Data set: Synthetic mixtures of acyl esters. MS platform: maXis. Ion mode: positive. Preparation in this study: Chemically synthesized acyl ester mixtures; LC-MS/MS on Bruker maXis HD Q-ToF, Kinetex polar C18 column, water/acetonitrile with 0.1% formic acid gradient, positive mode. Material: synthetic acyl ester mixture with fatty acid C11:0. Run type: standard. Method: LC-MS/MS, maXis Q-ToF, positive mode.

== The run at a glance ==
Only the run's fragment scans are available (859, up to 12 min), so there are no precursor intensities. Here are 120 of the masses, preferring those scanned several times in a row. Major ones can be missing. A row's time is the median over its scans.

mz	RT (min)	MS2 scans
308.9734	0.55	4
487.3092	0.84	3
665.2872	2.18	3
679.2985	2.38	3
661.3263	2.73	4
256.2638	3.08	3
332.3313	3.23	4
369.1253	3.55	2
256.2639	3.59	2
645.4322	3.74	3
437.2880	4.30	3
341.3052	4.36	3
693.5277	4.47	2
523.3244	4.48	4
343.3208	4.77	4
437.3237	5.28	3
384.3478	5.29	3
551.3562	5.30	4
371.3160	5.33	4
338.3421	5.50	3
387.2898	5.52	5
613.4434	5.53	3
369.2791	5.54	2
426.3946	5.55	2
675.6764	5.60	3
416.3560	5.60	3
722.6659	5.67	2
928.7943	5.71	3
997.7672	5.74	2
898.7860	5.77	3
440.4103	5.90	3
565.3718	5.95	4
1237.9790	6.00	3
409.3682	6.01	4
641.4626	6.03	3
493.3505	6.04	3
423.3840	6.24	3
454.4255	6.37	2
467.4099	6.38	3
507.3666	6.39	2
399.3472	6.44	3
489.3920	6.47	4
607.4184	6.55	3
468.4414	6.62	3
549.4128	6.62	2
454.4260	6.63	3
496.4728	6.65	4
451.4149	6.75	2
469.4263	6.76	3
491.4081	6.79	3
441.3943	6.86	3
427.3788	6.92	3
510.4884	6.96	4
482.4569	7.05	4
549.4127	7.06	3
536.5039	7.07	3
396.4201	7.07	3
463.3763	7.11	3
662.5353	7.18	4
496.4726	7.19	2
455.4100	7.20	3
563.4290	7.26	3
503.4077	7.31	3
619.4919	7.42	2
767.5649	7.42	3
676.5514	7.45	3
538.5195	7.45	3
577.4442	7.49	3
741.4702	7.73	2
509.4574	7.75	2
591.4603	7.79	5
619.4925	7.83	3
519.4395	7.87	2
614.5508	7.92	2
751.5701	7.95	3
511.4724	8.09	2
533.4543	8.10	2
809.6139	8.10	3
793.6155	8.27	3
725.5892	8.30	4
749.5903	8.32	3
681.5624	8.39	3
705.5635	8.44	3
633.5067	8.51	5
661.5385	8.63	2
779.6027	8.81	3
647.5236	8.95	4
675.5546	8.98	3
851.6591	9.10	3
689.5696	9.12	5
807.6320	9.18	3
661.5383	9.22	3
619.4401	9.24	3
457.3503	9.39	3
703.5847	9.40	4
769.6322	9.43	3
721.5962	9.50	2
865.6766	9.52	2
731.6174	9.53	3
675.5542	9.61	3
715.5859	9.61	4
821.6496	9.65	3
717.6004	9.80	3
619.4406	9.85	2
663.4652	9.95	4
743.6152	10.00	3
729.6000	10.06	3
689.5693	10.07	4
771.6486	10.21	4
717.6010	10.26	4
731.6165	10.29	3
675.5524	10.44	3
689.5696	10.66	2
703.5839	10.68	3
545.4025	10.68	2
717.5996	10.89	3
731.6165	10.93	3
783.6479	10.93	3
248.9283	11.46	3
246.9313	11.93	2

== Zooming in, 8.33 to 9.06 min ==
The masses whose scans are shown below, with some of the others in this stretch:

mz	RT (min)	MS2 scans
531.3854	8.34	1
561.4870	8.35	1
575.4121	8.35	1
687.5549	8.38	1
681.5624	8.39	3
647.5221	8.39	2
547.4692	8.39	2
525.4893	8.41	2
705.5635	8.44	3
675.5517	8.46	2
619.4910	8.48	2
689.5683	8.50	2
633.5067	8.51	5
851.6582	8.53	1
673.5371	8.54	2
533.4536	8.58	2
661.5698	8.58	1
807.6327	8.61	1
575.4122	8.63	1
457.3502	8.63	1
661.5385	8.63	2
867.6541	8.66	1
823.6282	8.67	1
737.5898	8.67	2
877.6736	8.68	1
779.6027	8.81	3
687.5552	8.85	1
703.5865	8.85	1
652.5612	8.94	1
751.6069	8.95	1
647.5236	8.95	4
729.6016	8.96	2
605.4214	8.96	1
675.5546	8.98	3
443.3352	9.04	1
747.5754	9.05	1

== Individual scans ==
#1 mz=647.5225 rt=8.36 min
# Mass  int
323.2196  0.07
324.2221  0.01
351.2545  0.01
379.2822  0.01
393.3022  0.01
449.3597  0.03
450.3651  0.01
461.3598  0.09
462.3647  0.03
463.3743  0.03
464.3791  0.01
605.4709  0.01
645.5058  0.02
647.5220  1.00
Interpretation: Ion formula probably C38H72NaO6+.
Annotated peaks: 323.2196 = C17H32NaO4+; 351.2545 = C21H35O4+; 379.2822 = C21H40NaO4+; 449.3597 = C26H50NaO4+; 461.3598 = C27H50NaO4+; 463.3743 = C27H52NaO4+; 647.5220 = precursor

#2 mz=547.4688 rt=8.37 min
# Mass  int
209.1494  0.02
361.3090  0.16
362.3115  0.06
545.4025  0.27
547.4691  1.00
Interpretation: The ion is C33H64NaO4+. Another ion of the same compound would help confirm this.

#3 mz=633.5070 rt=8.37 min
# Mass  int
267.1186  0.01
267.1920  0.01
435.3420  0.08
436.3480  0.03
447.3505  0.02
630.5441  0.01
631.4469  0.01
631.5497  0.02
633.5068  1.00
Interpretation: Ion formula probably C37H70NaO6+. This scan alone may not settle the call.

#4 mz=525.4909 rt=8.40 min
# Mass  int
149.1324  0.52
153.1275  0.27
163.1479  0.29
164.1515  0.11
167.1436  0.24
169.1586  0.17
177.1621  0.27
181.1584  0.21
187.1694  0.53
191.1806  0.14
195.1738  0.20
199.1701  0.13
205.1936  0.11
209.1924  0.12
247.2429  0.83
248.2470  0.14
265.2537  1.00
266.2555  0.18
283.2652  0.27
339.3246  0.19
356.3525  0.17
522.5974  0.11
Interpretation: The ion is C33H65O4+.
Annotated peaks: 149.1324 = C11H17+; 153.1275 = C10H17O+; 163.1479 = C12H19+; 167.1436 = C11H19O+; 169.1586 = C11H21O+; 181.1584 = C12H21O+; 187.1694 = C11H23O2+; 195.1738 = C13H23O+; 199.1701 = C12H23O2+; 247.2429 = C18H31+; 265.2537 = C18H33O+; 339.3246 = C22H43O2+

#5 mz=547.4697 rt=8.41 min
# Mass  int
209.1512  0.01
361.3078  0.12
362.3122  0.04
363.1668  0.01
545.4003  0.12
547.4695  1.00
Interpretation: The ion is C33H64NaO4+. Another ion of the same compound would help confirm this.

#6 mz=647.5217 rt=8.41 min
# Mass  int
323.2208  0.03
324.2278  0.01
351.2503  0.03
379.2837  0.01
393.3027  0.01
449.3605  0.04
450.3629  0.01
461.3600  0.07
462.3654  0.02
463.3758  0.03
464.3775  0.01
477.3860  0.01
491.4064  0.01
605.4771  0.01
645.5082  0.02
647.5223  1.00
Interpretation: Ion formula probably C38H72NaO6+.
Annotated peaks: 323.2208 = C19H31O4+; 351.2503 = C19H36NaO4+; 379.2837 = C23H39O4+; 449.3605 = C26H50NaO4+; 461.3600 = C27H50NaO4+; 463.3758 = C27H52NaO4+; 491.4064 = C29H56NaO4+; 605.4771 = C35H66NaO6+; 647.5223 = precursor

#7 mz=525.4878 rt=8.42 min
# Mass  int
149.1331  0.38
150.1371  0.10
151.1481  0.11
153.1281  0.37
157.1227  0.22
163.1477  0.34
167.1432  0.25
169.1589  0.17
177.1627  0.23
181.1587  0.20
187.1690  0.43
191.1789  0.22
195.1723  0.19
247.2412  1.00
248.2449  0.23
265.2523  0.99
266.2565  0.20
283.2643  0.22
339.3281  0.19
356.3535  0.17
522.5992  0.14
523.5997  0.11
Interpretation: The ion is C33H65O4+.
Annotated peaks: 149.1331 = C11H17+; 151.1481 = C11H19+; 153.1281 = C10H17O+; 157.1227 = C9H17O2+; 163.1477 = C12H19+; 167.1432 = C11H19O+; 169.1589 = C11H21O+; 181.1587 = C12H21O+; 187.1690 = C11H23O2+; 191.1789 = C14H23+; 247.2412 = C18H31+; 265.2523 = C18H33O+; 283.2643 = C18H35O2+

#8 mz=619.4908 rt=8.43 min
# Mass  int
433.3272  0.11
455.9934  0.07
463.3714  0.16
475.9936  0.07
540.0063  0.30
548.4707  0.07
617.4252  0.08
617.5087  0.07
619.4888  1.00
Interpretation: Ion formula probably C36H68NaO6+. This scan alone may not settle the call.

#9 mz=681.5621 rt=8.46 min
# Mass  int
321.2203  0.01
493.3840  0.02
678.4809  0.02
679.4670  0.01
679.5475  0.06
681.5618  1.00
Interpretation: Candidate ion formulas, none certain: C48H73O2+, score 0.55. If right, neutral C48H72O2, [M+H]+. If C48H73O2+: peaks explained: 493.3840 C37H49+, 321.2203 C23H29O+.

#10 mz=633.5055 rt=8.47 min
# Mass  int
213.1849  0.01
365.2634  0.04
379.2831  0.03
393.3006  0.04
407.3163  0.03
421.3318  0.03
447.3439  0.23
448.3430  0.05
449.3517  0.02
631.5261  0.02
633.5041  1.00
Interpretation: Ion formula probably C37H70NaO6+.
Annotated peaks: 213.1849 = C13H25O2+; 393.3006 = C24H41O4+; 407.3163 = C25H43O4+; 421.3318 = C26H45O4+; 447.3439 = C26H48NaO4+; 633.5041 = precursor

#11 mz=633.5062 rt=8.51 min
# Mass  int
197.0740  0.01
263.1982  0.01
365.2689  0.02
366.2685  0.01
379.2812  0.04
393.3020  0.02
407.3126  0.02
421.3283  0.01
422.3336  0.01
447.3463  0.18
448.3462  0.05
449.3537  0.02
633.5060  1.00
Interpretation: Ion formula probably C37H70NaO6+.
Annotated peaks: 263.1982 = C15H28NaO2+; 365.2689 = C22H37O4+; 379.2812 = C21H40NaO4+; 407.3126 = C23H44NaO4+; 421.3283 = C24H46NaO4+; 447.3463 = C26H48NaO4+; 633.5060 = precursor

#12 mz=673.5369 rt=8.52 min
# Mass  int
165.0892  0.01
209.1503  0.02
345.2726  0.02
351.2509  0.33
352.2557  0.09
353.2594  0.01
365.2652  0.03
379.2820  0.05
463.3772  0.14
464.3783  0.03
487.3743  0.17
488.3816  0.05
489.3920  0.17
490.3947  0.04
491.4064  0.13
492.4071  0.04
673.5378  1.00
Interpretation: Ion formula probably C40H74NaO6+. This scan alone may not settle the call.
Annotated peaks: 165.0892 = C8H14NaO2+; 209.1503 = C11H22NaO2+; 351.2509 = C19H36NaO4+; 365.2652 = C20H38NaO4+; 379.2820 = C21H40NaO4+; 487.3743 = C29H52NaO4+; 491.4064 = C29H56NaO4+; 673.5378 = precursor

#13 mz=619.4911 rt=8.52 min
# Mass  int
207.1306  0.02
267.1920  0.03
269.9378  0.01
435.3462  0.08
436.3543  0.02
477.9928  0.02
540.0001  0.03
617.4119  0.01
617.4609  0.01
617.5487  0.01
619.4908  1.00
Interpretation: Ion formula probably C36H68NaO6+.

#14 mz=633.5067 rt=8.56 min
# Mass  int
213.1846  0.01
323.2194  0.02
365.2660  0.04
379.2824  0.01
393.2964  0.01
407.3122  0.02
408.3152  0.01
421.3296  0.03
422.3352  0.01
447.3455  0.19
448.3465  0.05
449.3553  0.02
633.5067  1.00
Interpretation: Ion formula probably C37H70NaO6+.
Annotated peaks: 213.1846 = C13H25O2+; 323.2194 = C17H32NaO4+; 365.2660 = C20H38NaO4+; 379.2824 = C21H40NaO4+; 393.2964 = C22H42NaO4+; 407.3122 = C23H44NaO4+; 421.3296 = C24H46NaO4+; 447.3455 = C26H48NaO4+; 633.5067 = precursor

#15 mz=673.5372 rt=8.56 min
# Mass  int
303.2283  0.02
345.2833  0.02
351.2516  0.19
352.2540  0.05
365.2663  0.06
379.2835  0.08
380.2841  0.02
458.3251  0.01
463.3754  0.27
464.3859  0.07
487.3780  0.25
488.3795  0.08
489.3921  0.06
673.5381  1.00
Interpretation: Ion formula probably C40H74NaO6+. This scan alone may not settle the call.
Annotated peaks: 351.2516 = C19H36NaO4+; 365.2663 = C20H38NaO4+; 463.3754 = C27H52NaO4+; 464.3859 = C29H52O4+•; 673.5381 = precursor

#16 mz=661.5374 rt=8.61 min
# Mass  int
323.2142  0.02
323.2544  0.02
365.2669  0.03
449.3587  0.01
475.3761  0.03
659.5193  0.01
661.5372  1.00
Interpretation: Likely formula C39H74O6 ([M+Na]+, ion C39H74NaO6+).
Annotated peaks: 365.2669 = C20H38NaO4+; 449.3587 = C26H50NaO4+; 475.3761 = C28H52NaO4+; 661.5372 = precursor

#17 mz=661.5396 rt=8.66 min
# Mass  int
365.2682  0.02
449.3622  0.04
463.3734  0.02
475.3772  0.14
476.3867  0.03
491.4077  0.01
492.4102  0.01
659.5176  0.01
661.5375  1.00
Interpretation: Ion formula probably C39H74NaO6+. This scan alone may not settle the call.
Annotated peaks: 365.2682 = C22H37O4+; 449.3622 = C28H49O4+; 475.3772 = C28H52NaO4+; 661.5375 = precursor

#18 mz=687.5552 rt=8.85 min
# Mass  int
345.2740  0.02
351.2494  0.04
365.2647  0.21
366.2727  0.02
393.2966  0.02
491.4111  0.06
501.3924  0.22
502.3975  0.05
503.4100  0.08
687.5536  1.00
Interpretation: Ion formula probably C41H76NaO6+.
Annotated peaks: 351.2494 = C19H36NaO4+; 393.2966 = C22H42NaO4+; 491.4111 = C31H55O4+; 501.3924 = C30H54NaO4+; 503.4100 = C32H55O4+; 687.5536 = precursor

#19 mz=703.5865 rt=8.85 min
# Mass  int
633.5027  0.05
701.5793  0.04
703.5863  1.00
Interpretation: Ion formula probably C42H80NaO6+. This scan alone may not settle the call.

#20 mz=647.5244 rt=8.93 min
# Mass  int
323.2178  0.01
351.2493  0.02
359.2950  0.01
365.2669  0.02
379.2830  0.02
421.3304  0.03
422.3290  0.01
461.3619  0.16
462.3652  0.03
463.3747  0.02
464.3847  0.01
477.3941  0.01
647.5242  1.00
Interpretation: Ion formula probably C38H72NaO6+.
Annotated peaks: 351.2493 = C19H36NaO4+; 365.2669 = C20H38NaO4+; 461.3619 = C27H50NaO4+; 463.3747 = C27H52NaO4+; 477.3941 = C30H53O4+; 647.5242 = precursor

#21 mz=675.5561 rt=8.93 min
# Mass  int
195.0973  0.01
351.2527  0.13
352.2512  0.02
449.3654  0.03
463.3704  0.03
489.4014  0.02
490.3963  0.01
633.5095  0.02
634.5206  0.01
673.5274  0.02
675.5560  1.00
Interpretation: Ion formula probably C40H76NaO6+. This scan alone may not settle the call.

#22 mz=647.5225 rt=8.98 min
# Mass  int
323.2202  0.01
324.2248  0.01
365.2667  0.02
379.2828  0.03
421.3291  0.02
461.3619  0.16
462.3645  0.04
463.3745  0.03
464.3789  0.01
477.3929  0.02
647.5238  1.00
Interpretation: Ion formula probably C38H72NaO6+.
Annotated peaks: 323.2202 = C17H32NaO4+; 365.2667 = C20H38NaO4+; 379.2828 = C21H40NaO4+; 421.3291 = C24H46NaO4+; 461.3619 = C27H50NaO4+; 463.3745 = C27H52NaO4+; 647.5238 = precursor

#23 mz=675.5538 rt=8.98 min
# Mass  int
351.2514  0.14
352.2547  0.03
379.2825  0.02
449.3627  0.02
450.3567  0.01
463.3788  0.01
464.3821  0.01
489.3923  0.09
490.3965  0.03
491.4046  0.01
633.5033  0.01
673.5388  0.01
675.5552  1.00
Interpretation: Ion formula probably C40H76NaO6+.
Annotated peaks: 351.2514 = C19H36NaO4+; 379.2825 = C21H40NaO4+; 449.3627 = C28H49O4+; 463.3788 = C29H51O4+; 489.3923 = C29H54NaO4+; 675.5552 = precursor

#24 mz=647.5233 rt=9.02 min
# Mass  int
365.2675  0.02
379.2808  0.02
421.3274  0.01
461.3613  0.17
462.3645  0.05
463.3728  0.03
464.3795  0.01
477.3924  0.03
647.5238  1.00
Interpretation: Ion formula probably C38H72NaO6+.
Annotated peaks: 379.2808 = C21H40NaO4+; 421.3274 = C24H46NaO4+; 461.3613 = C27H50NaO4+; 647.5238 = precursor

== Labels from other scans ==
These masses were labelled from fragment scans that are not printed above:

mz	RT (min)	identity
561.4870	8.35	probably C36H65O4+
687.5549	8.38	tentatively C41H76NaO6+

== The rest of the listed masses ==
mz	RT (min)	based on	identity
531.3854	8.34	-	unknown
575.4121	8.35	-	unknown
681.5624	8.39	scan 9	unknown
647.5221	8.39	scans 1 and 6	tentatively C38H72NaO6+
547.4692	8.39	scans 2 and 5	probably C33H64NaO4+
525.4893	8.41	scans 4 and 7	C33H65O4+
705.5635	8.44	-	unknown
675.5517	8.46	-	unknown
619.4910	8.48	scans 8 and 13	tentatively C36H68NaO6+
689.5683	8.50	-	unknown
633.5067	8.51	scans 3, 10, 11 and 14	tentatively C37H70NaO6+
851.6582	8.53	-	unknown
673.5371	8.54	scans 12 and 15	tentatively C40H74NaO6+
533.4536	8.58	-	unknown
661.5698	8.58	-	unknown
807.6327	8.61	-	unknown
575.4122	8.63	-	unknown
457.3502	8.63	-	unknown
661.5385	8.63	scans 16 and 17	probably C39H74O6 [M+Na]+
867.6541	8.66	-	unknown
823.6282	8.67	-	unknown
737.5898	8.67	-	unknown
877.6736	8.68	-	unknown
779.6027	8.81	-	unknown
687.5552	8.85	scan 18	tentatively C41H76NaO6+
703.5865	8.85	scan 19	tentatively C42H80NaO6+
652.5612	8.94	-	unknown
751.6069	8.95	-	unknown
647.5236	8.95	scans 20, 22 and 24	tentatively C38H72NaO6+
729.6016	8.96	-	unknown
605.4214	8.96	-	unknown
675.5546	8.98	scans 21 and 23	tentatively C40H76NaO6+
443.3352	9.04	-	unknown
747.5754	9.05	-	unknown